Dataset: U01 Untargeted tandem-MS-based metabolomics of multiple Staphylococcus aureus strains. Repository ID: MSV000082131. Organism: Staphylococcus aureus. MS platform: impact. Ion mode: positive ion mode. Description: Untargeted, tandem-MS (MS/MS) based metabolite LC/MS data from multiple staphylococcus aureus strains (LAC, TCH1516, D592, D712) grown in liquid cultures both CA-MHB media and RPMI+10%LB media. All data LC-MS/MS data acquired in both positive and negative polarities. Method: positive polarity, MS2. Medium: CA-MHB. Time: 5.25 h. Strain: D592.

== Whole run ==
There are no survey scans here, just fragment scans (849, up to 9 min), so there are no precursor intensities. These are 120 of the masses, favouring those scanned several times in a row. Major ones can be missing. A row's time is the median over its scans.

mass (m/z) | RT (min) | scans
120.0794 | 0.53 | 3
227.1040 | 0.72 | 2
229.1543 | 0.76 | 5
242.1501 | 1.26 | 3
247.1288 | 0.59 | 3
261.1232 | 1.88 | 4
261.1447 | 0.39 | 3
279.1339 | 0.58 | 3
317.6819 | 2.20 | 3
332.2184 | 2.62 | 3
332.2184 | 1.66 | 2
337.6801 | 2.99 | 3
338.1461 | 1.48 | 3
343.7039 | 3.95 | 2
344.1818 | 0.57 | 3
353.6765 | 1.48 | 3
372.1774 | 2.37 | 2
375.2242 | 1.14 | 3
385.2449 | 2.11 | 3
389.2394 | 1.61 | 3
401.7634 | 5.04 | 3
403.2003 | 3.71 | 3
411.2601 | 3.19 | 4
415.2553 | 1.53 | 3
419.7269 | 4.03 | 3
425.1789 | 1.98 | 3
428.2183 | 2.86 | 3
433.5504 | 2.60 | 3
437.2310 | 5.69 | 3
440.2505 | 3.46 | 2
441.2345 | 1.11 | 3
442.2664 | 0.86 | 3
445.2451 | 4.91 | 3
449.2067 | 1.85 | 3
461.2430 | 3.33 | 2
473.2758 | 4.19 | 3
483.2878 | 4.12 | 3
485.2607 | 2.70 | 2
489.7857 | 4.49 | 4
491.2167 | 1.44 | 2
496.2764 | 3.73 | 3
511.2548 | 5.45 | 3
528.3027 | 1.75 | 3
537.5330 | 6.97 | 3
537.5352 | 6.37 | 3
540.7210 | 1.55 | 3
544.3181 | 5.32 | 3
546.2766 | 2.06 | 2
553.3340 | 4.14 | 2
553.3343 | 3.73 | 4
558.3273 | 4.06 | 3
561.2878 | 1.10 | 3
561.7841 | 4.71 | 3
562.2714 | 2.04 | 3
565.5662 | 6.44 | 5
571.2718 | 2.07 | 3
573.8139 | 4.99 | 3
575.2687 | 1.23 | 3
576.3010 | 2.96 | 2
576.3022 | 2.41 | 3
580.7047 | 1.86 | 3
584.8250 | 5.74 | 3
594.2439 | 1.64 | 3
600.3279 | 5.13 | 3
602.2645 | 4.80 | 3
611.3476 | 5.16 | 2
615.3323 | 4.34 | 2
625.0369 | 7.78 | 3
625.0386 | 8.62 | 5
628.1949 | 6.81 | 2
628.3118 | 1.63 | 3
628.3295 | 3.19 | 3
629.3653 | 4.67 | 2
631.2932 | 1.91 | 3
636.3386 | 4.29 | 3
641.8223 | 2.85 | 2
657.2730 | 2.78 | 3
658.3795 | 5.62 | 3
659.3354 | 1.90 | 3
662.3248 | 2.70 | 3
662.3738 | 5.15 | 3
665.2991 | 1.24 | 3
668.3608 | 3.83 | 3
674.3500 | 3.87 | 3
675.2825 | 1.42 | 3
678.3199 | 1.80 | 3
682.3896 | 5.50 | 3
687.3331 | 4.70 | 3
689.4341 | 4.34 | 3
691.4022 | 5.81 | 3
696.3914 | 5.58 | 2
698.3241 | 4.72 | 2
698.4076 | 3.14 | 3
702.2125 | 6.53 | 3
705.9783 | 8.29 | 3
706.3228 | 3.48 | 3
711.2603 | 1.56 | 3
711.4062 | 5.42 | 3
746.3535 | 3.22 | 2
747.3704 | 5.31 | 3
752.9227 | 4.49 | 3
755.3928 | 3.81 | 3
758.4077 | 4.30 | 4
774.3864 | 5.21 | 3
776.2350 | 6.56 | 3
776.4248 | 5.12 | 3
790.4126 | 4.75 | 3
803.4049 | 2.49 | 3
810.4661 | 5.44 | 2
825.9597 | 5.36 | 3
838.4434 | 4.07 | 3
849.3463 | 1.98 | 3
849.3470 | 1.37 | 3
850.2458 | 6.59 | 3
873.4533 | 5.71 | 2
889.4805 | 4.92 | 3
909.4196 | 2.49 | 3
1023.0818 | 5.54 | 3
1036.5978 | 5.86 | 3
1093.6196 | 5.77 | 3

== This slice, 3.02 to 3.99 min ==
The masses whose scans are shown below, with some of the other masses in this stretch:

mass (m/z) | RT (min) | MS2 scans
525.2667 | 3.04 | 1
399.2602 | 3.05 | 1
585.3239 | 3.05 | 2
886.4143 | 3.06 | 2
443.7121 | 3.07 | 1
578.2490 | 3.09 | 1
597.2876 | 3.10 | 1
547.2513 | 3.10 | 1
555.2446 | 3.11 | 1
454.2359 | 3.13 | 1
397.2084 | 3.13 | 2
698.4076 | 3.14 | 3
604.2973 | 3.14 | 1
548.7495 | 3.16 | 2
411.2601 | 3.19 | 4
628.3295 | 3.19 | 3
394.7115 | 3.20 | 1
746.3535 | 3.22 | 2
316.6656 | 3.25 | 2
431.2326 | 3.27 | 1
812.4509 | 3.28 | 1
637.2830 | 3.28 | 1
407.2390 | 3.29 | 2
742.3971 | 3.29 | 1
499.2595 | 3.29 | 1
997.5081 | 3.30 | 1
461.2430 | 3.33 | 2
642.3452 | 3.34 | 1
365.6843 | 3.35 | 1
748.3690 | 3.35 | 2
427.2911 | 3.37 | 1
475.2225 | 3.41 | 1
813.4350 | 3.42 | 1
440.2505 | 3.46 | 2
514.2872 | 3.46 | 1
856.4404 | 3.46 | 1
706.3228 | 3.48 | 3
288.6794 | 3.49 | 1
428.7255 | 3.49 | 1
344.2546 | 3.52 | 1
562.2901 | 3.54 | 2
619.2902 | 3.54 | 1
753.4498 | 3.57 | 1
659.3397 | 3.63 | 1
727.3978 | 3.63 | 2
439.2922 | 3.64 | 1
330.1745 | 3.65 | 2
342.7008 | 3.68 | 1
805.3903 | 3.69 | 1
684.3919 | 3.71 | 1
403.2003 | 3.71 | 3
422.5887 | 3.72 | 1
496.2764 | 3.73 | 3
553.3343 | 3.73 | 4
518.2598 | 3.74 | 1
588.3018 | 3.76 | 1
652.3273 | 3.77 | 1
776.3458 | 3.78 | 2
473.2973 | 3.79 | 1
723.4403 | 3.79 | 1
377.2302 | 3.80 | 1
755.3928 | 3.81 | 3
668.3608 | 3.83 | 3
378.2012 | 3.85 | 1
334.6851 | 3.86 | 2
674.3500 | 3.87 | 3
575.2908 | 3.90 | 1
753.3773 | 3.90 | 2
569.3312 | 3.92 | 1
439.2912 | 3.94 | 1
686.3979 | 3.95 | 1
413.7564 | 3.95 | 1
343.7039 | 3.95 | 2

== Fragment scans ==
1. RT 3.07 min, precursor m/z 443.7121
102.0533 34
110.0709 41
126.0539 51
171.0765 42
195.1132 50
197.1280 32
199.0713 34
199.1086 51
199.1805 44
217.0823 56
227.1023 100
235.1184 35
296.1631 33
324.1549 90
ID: Small ions: 102.0533 C4H8NO2+.

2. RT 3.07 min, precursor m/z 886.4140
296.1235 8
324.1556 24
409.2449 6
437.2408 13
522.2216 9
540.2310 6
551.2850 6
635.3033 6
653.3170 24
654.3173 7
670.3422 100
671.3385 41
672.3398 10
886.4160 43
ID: Likely formula C37H59N9O16 ([M+H]+, ion C37H60N9O16+).

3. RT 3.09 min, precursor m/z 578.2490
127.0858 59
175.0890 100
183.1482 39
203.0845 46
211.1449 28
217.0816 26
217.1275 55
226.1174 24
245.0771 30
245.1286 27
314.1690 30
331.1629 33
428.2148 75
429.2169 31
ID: Likely formula C23H39N5O10S ([M+H]+, ion C23H40N5O10S+). This scan alone may not settle the call.
Peak assignments:
  226.1174 = C10H16N3O3+
  217.1275 = C8H17N4O3+
  217.0816 = C8H13N2O5+
  211.1449 = C11H19N2O2+
  183.1482 = C10H19N2O+
  175.0890 = C7H15N2OS+
  127.0858 = C6H11N2O+

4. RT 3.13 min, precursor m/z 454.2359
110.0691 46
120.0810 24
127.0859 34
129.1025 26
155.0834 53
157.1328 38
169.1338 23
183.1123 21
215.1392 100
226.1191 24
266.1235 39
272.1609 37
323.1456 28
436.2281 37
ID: Small ions: 169.1338 C9H17N2O+, 129.1025 C6H13N2O+, 120.0810 C8H10N+. Often a marker: 120.0810 (phenylalanine immonium); isomers are possible.

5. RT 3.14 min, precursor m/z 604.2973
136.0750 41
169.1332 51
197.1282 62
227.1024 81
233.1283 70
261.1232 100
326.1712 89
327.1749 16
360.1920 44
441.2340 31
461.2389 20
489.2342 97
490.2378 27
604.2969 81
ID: Likely beta-casochemotide-1, CC(C)C(NC(=O)C1CCCN1C(=O)C(N)Cc1ccc(O)cc1)C(=O)NC(CCC(=O)O)C(=O)N1CCCC1C(=O)O or a close isomer (C29H41N5O9, [M+H]+). Class: Polypeptides.
Peak assignments:
  604.2969 = precursor
  489.2342 = C24H33N4O7+
  261.1232 = C14H17N2O3+
  233.1283 = C13H17N2O2+
  227.1024 = C10H15N2O4+
  197.1282 = C10H17N2O2+
  169.1332 = C9H17N2O+
  136.0750 = C8H10NO+

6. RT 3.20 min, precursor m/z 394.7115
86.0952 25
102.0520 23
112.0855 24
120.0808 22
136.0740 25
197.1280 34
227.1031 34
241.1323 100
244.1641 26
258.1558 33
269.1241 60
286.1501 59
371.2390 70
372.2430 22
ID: Small ions: 120.0808 C8H10N+, 86.0952 C5H12N+. Often a marker: 120.0808 (phenylalanine immonium), 86.0952 (leucine or isoleucine immonium); isomers are possible.

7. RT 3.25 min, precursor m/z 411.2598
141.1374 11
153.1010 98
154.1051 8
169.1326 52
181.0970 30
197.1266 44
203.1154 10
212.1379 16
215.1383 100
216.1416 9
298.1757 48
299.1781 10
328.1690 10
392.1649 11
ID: Likely formula C20H34N4O5 ([M+H]+, ion C20H35N4O5+).
Peak assignments:
  298.1757 = C14H24N3O4+
  215.1383 = C10H19N2O3+
  212.1379 = C10H18N3O2+
  203.1154 = C12H15N2O+
  197.1266 = C10H17N2O2+
  181.0970 = C9H13N2O2+
  169.1326 = C9H17N2O+
  153.1010 = C8H13N2O+
  141.1374 = C8H17N2+

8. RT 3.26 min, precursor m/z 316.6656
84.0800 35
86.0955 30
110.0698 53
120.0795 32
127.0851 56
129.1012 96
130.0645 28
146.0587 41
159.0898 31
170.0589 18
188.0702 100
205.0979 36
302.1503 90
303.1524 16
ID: Small ions: 86.0955 C5H12N+, 84.0800 C5H10N+. Often a marker: 86.0955 (leucine or isoleucine immonium), 84.0800 (lysine or pipecolate immonium); isomers are possible.

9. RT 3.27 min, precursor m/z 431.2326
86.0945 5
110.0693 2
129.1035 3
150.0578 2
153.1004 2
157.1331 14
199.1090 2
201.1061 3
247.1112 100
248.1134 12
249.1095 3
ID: [M+H]+ of C19H34N4O5S; a weak lead is CCC(C)C(NC(=O)C(C)N)C(=O)N1CCCC1C(=O)NC(CCSC)C(=O)O or something close to it. Class: Polypeptides.
Candidates for C19H34N4O5S [M+H]+, with the chance of each:
  CCC(C)C(NC(=O)C(C)N)C(=O)N1CCCC1C(=O)NC(CCSC)C(=O)O: 35%
  CSCCC(NC(=O)C1CCCN1C(=O)C(CC(C)C)NC(=O)C(C)N)C(=O)O: 18%
  not listed: 47%
Peak assignments:
  247.1112 = C10H19N2O3S+
  157.1331 = C8H17N2O+

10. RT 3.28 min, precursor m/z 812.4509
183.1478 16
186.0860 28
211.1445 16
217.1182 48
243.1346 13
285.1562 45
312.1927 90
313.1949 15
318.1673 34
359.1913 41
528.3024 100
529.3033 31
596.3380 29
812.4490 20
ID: Likely formula C36H61N9O12 ([M+H]+, ion C36H62N9O12+).
Peak assignments:
  812.4490 = precursor
  211.1445 = C11H19N2O2+
  186.0860 = C7H12N3O3+
  183.1478 = C10H19N2O+

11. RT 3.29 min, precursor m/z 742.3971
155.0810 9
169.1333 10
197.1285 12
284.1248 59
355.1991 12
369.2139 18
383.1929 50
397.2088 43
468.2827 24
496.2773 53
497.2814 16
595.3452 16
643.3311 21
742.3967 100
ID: [M+H]+ of C33H55N7O12; a weak lead is CCC(C)C(NC(=O)C(CCC(=O)O)NC(=O)CNC(=O)C1CCCN1C(=O)C(N)C(C)C)C(=O)NC(C(=O)NC(CCC(=O)O)C(=O)O)C(C)C or something close to it.
Peak assignments:
  742.3967 = precursor
  643.3311 = C28H47N6O11+ loss of C5H9NO
  496.2773 = C23H38N5O7+
  355.1991 = C21H27N2O3+
  197.1285 = C10H17N2O2+
  169.1333 = C9H17N2O+
  155.0810 = C7H11N2O2+

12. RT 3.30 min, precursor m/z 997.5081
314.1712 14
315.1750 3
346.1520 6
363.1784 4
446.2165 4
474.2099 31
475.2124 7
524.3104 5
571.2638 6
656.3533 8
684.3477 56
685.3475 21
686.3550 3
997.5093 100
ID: Likely formula C46H68N12O13 ([M+H]+, ion C46H69N12O13+).
Candidates for C46H68N12O13 [M+H]+, with the chance of each:
  CC(C)CC(NC(=O)C1CCCN1C(=O)C(CCC(N)=O)NC(=O)C(Cc1cnc[nH]1)NC(=O)C1CCCN1C(=O)C1CCC(=O)N1)C(=O)N1CCCC1C(=O)N1CCCC1C(=O)NC(C(=O)O)C(C)O (in silico): 8%
  CCC(C)C(NC(=O)C1CCCN1C(=O)C(CCC(N)=O)NC(=O)C(Cc1cnc[nH]1)NC(=O)C1CCCN1C(=O)C1CCC(=O)N1)C(=O)N1CCCC1C(=O)N1CCCC1C(=O)NC(C(=O)O)C(C)O (in silico): 3%
  not listed: 89%

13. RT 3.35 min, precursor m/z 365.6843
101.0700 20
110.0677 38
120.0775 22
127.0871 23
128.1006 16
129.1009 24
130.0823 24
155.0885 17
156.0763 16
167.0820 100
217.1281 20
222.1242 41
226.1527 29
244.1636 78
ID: Small ions: 127.0871 C6H11N2O+, 101.0700 C4H9N2O+.

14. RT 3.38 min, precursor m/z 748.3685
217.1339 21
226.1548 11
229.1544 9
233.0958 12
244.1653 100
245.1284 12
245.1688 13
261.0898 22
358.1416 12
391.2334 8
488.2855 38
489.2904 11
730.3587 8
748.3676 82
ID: Likely CSCCC(NC(=O)C(N)CCC(=O)O)C(=O)N1CCCC1C(=O)NC(Cc1ccccc1)C(=O)N1CCCC1C(=O)NC(CCCCN)C(=O)O or a close isomer (C35H53N7O9S, [M+H]+). Class: Polypeptides.
Peak assignments:
  748.3676 = precursor
  730.3587 = C35H52N7O8S+ loss of H2O
  245.1284 = C14H17N2O2+
  244.1653 = C11H22N3O3+
  229.1544 = C11H21N2O3+
  226.1548 = C11H20N3O2+
  217.1339 = C13H17N2O+

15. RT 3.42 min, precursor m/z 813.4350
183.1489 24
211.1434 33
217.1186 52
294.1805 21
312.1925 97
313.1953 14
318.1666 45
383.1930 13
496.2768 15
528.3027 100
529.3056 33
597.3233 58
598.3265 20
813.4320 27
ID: Likely formula C36H60N8O13 ([M+H]+, ion C36H61N8O13+).
Peak assignments:
  813.4320 = precursor
  294.1805 = C15H24N3O3+
  211.1434 = C11H19N2O2+
  183.1489 = C10H19N2O+

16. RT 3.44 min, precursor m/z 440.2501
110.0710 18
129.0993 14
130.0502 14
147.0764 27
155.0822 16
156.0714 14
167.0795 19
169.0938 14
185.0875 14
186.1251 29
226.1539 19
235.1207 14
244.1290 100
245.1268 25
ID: Likely formula C20H33N5O6 ([M+H]+, ion C20H34N5O6+). This scan alone may not settle the call.
Candidates for C20H33N5O6 [M+H]+, with the chance of each:
  CC(C)C(NC(=O)C1CCCN1)C(=O)N1CCCC1C(=O)NC(CCC(N)=O)C(=O)O (in silico): 13%
  not listed: 87%
Peak assignments:
  245.1268 = C14H17N2O2+
  244.1290 = C10H18N3O4+
  235.1207 = C16H15N2+
  226.1539 = C11H20N3O2+
  147.0764 = C5H11N2O3+
  130.0502 = C5H8NO3+
  110.0710 = C5H8N3+

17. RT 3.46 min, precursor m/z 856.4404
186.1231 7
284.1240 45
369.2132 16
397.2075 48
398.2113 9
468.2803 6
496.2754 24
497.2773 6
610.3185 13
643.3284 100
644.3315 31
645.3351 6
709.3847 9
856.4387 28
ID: Likely formula C37H61N9O14 ([M+H]+, ion C37H62N9O14+). Class: Carboxylic acids and derivatives.
Candidates for C37H61N9O14 [M+H]+, with the chance of each:
  CCC(C)C(NC(=O)C(CCC(=O)O)NC(=O)CNC(=O)C1CCCN1C(=O)C(NC(=O)C(N)CC(N)=O)C(C)C)C(=O)NC(C(=O)NC(CCC(=O)O)C(=O)O)C(C)C (in silico): 7%
  CC(C)CC(NC(=O)C(CCC(=O)O)NC(=O)CNC(=O)C1CCCN1C(=O)C(NC(=O)C(N)CC(N)=O)C(C)C)C(=O)NC(C(=O)NC(CCC(=O)O)C(=O)O)C(C)C (in silico): 4%
  not listed: 89%
Peak assignments:
  856.4387 = precursor
  186.1231 = C8H16N3O2+

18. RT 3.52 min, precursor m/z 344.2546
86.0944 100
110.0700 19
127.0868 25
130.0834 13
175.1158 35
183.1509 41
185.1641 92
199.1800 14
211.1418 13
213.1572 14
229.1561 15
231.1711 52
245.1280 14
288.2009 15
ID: Small ions: 127.0868 C6H11N2O+.

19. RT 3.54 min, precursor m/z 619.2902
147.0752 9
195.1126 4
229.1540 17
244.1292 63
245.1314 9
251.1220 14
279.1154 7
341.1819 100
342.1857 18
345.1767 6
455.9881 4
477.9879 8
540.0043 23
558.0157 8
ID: Likely formula C29H42N6O7S ([M+H]+, ion C29H43N6O7S+). Class: Polypeptides.
Candidates for C29H42N6O7S [M+H]+, with the chance of each:
  CSCCC(N)C(=O)NC(Cc1ccccc1)C(=O)N1CCCC1C(=O)N1CCCC1C(=O)NC(CCC(N)=O)C(=O)O (in silico): 19%
  not listed: 81%
Peak assignments:
  229.1540 = C11H21N2O3+
  195.1126 = C10H15N2O2+
  147.0752 = C5H11N2O3+

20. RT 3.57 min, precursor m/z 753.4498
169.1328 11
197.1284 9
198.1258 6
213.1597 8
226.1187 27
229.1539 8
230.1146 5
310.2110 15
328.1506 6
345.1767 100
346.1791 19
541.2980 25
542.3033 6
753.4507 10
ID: Likely formula C35H60N8O10 ([M+H]+, ion C35H61N8O10+).
Candidates for C35H60N8O10 [M+H]+, with the chance of each:
  CC(C)CC(NC(=O)C(N)C(C)C)C(=O)N1CCCC1C(=O)NC(C(=O)N1CCCC1C(=O)NC(CCC(N)=O)C(=O)NC(C(=O)O)C(C)O)C(C)C (in silico): 6%
  CCC(C)C(NC(=O)C(N)C(C)C)C(=O)N1CCCC1C(=O)NC(C(=O)N1CCCC1C(=O)NC(CCC(N)=O)C(=O)NC(C(=O)O)C(C)O)C(C)C (in silico): 4%
  not listed: 90%
Peak assignments:
  753.4507 = precursor
  310.2110 = C16H28N3O3+
  229.1539 = C11H21N2O3+
  226.1187 = C10H16N3O3+
  213.1597 = C11H21N2O2+
  198.1258 = C14H16N+
  197.1284 = C10H17N2O2+
  169.1328 = C9H17N2O+

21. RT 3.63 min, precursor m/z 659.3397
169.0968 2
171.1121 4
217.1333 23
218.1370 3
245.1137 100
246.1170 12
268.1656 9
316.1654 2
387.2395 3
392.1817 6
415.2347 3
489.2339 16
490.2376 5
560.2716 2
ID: Likely CC(NC(=O)C(N)C(C)C)C(=O)N1CCCC1C(=O)NC(Cc1ccccc1)C(=O)N1CCCC1C(=O)NC(CCC(=O)O)C(=O)O or a close isomer (C32H46N6O9, [M+H]+). Class: Carboxylic acids and derivatives.
Peak assignments:
  217.1333 = C13H17N2O+

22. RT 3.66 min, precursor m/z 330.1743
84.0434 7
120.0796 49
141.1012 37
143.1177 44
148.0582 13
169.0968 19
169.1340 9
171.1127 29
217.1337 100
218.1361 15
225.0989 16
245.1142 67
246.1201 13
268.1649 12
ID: Unassigned.

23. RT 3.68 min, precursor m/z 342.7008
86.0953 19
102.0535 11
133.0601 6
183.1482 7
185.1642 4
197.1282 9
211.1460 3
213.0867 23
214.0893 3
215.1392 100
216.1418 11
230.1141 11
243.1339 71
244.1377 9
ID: Small ions: 102.0535 C4H8NO2+, 86.0953 C5H12N+. Often a marker: 86.0953 (leucine or isoleucine immonium); isomers are possible.

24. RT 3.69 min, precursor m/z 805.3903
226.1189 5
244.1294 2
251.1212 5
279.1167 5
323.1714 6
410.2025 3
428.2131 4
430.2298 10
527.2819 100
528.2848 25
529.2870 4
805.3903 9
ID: Likely formula C37H56N8O10S ([M+H]+, ion C37H57N8O10S+).
Candidates for C37H56N8O10S [M+H]+, with the chance of each:
  CSCCC(N)C(=O)NC(Cc1ccccc1)C(=O)N1CCCC1C(=O)N1CCCC1C(=O)NC(CCC(N)=O)C(=O)NC(CO)C(=O)NC(C(=O)O)C(C)C (in silico): 21%
  not listed: 79%

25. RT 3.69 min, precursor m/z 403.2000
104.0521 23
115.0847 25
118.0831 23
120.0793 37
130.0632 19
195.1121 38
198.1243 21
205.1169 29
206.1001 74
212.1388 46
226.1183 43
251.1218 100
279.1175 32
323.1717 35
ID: Small ions: 115.0847 C5H11N2O+.

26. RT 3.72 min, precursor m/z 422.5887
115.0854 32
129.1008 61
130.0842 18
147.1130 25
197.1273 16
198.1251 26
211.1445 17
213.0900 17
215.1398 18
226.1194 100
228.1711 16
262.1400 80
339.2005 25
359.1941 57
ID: Small ions: 115.0854 C5H11N2O+.

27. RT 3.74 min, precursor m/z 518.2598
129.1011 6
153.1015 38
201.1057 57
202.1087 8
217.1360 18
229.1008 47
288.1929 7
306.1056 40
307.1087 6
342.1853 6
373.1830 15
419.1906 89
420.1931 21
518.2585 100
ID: Likely formula C23H37N5O7 ([M+Na]+, ion C23H37N5NaO7+). This scan alone may not settle the call.
Peak assignments:
  518.2585 = precursor
  153.1015 = C8H13N2O+
  129.1011 = C6H13N2O+

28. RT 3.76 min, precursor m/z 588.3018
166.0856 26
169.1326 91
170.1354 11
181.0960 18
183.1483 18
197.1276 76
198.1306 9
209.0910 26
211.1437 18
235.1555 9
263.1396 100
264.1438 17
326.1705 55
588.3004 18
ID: Likely CC(C)C(NC(=O)C1CCCN1)C(=O)NC(CCC(=O)O)C(=O)N1CCCC1C(=O)NC(Cc1ccccc1)C(=O)O or a close isomer (C29H41N5O8, [M+H]+). Class: Polypeptides.
Peak assignments:
  588.3004 = precursor
  326.1705 = C15H24N3O5+
  211.1437 = C11H19N2O2+
  209.0910 = C10H13N2O3+
  197.1276 = C10H17N2O2+
  183.1483 = C10H19N2O+
  181.0960 = C9H13N2O2+
  169.1326 = C9H17N2O+
  166.0856 = C9H12NO2+

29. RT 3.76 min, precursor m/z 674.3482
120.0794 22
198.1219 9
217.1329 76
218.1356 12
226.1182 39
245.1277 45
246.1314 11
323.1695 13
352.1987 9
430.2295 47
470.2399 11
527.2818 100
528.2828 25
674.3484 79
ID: Likely CC(C)C(NC(=O)C(CO)NC(=O)C(CCC(N)=O)NC(=O)C1CCCN1C(=O)C1CCCN1C(=O)C(N)Cc1ccccc1)C(=O)O or a close isomer (C32H47N7O9, [M+H]+). Class: Polypeptides.
Peak assignments:
  674.3484 = precursor
  245.1277 = C14H17N2O2+
  226.1182 = C10H16N3O3+
  217.1329 = C13H17N2O+
  198.1219 = C9H16N3O2+
  120.0794 = C8H10N+

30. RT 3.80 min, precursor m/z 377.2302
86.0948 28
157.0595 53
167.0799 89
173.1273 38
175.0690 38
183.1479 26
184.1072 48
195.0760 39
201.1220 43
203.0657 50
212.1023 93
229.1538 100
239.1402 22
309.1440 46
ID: Small ions: 86.0948 C5H12N+. Often a marker: 86.0948 (leucine or isoleucine immonium); isomers are possible.

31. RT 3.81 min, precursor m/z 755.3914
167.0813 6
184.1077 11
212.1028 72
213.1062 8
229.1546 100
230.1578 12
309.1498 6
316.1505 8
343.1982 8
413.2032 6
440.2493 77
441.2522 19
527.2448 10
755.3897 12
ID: Likely formula C33H54N8O12 ([M+H]+, ion C33H55N8O12+).
Peak assignments:
  755.3897 = precursor
  309.1498 = C9H21N6O6+
  229.1546 = C11H21N2O3+
  212.1028 = C9H14N3O3+
  184.1077 = C8H14N3O2+
  167.0813 = C8H11N2O2+

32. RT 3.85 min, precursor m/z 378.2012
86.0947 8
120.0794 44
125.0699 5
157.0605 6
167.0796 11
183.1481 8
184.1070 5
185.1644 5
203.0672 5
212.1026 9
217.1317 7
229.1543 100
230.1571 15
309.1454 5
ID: Best ion formula, uncertain: C19H28N3O5+.
Peak assignments:
  229.1543 = C11H21N2O3+
  217.1317 = C13H17N2O+
  212.1026 = C9H14N3O3+
  185.1644 = C10H21N2O+
  184.1070 = C8H14N3O2+
  183.1481 = C10H19N2O+
  167.0796 = C8H11N2O2+
  157.0605 = C6H9N2O3+
  125.0699 = C6H9N2O+
  120.0794 = C8H10N+
  86.0947 = C5H12N+

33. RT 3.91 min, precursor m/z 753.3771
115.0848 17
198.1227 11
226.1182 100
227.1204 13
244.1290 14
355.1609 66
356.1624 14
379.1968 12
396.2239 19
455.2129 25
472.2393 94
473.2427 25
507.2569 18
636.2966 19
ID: Likely formula C33H52N8O12 ([M+H]+, ion C33H53N8O12+).
Peak assignments:
  226.1182 = C10H16N3O3+
  198.1227 = C9H16N3O2+

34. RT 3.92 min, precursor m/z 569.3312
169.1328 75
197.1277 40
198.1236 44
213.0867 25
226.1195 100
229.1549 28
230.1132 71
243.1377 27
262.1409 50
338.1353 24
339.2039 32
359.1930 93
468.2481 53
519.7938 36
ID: No annotation.

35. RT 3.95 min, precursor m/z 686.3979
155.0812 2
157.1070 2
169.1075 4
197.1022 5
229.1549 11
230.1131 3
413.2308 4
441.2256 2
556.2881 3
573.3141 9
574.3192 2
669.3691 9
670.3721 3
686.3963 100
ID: [M+H]+ of C33H51N9O7; a weak lead is CCC(C)C(NC(=O)C1CCCN1C(=O)C(Cc1ccccc1)NC(=O)C1CCCN1C(=O)CNC(=O)C(N)CCCNC(=N)N)C(=O)O or something close to it. Class: Polypeptides.
Peak assignments:
  686.3963 = precursor
  669.3691 = C33H49N8O7+ loss of NH3
  229.1549 = C11H21N2O3+
  169.1075 = C7H13N4O+
  157.1070 = C6H13N4O+
  155.0812 = C7H11N2O2+

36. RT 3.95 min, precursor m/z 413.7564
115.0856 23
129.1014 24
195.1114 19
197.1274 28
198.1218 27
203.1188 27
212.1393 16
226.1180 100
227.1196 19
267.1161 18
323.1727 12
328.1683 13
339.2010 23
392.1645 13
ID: Small ions: 115.0856 C5H11N2O+.

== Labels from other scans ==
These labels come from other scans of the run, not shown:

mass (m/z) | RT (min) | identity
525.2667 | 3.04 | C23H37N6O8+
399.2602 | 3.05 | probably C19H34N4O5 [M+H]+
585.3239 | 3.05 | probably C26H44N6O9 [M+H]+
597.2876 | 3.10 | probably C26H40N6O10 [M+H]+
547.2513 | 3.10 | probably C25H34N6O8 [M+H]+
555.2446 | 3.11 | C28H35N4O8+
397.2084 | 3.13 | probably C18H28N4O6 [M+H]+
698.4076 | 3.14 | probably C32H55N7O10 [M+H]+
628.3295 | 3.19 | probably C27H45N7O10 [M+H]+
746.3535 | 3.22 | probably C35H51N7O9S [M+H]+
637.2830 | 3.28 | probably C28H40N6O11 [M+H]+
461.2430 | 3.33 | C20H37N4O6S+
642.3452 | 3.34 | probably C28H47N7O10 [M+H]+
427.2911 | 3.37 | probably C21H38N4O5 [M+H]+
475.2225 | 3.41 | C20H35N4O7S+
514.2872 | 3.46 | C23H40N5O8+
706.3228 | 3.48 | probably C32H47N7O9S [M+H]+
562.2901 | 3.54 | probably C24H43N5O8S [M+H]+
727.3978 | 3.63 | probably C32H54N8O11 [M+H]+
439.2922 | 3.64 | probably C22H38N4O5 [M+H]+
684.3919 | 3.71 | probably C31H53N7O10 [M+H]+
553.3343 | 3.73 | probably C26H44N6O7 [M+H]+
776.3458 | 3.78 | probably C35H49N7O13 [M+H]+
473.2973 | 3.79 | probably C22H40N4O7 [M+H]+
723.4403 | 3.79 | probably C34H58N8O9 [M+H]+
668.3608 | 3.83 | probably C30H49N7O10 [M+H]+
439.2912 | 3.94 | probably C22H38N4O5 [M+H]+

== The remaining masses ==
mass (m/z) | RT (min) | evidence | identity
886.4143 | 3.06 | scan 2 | probably C37H59N9O16 [M+H]+
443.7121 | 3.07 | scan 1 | unknown
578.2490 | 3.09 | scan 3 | probably C23H39N5O10S [M+H]+
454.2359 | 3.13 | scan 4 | unknown
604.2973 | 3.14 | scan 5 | likely beta-casochemotide-1 or an isomer, C29H41N5O9 [M+H]+
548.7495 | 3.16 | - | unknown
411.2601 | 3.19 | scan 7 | probably C20H34N4O5 [M+H]+
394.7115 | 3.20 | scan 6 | unknown
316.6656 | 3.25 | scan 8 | unknown
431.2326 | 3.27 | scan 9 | tentatively CCC(C)C(NC(=O)C(C)N)C(=O)N1CCCC1C(=O)NC(CCSC)C(=O)O or an isomer, C19H34N4O5S [M+H]+
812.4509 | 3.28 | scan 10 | probably C36H61N9O12 [M+H]+
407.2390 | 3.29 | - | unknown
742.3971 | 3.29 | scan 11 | tentatively CCC(C)C(NC(=O)C(CCC(=O)O)NC(=O)CNC(=O)C1CCCN1C(=O)C(N)C(C)C)C(=O)NC(C(=O)NC(CCC(=O)O)C(=O)O)C(C)C or an isomer, C33H55N7O12 [M+H]+
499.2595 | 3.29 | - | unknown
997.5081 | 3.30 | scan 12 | probably C46H68N12O13 [M+H]+
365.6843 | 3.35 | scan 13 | unknown
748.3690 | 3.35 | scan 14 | likely CSCCC(NC(=O)C(N)CCC(=O)O)C(=O)N1CCCC1C(=O)NC(Cc1ccccc1)C(=O)N1CCCC1C(=O)NC(CCCCN)C(=O)O or an isomer, C35H53N7O9S [M+H]+
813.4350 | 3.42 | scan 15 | probably C36H60N8O13 [M+H]+
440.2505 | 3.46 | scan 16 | probably C20H33N5O6 [M+H]+
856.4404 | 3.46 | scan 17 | probably C37H61N9O14 [M+H]+
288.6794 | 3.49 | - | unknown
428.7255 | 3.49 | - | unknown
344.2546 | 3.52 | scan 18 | unknown
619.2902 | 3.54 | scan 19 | probably C29H42N6O7S [M+H]+
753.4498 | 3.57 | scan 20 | probably C35H60N8O10 [M+H]+
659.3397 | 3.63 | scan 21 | likely CC(NC(=O)C(N)C(C)C)C(=O)N1CCCC1C(=O)NC(Cc1ccccc1)C(=O)N1CCCC1C(=O)NC(CCC(=O)O)C(=O)O or an isomer, C32H46N6O9 [M+H]+
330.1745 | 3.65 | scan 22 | unknown
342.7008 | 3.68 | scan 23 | unknown
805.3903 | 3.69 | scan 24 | probably C37H56N8O10S [M+H]+
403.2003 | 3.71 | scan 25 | unknown
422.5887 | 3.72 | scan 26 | unknown
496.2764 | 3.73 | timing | probably [M+H]+ of the molecule that gives 518.2598 (C23H37N5O7)
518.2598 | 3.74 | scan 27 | probably C23H37N5O7 [M+Na]+
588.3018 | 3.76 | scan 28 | likely CC(C)C(NC(=O)C1CCCN1)C(=O)NC(CCC(=O)O)C(=O)N1CCCC1C(=O)NC(Cc1ccccc1)C(=O)O or an isomer, C29H41N5O8 [M+H]+
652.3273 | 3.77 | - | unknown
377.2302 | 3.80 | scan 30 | unknown
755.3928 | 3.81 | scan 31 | probably C33H54N8O12 [M+H]+
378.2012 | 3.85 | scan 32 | tentatively C19H28N3O5+
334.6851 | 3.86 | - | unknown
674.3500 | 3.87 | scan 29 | likely CC(C)C(NC(=O)C(CO)NC(=O)C(CCC(N)=O)NC(=O)C1CCCN1C(=O)C1CCCN1C(=O)C(N)Cc1ccccc1)C(=O)O or an isomer, C32H47N7O9 [M+H]+
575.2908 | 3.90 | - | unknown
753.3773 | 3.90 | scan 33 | probably C33H52N8O12 [M+H]+
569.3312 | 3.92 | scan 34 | unknown
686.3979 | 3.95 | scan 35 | tentatively CCC(C)C(NC(=O)C1CCCN1C(=O)C(Cc1ccccc1)NC(=O)C1CCCN1C(=O)CNC(=O)C(N)CCCNC(=N)N)C(=O)O or an isomer, C33H51N9O7 [M+H]+
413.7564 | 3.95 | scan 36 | unknown
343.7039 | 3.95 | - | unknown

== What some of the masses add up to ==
- At 3.74 min, 2 masses probably come from one molecule, C23H37N5O7: 518.2598 [M+Na]+ and 496.2764 [M+H]+.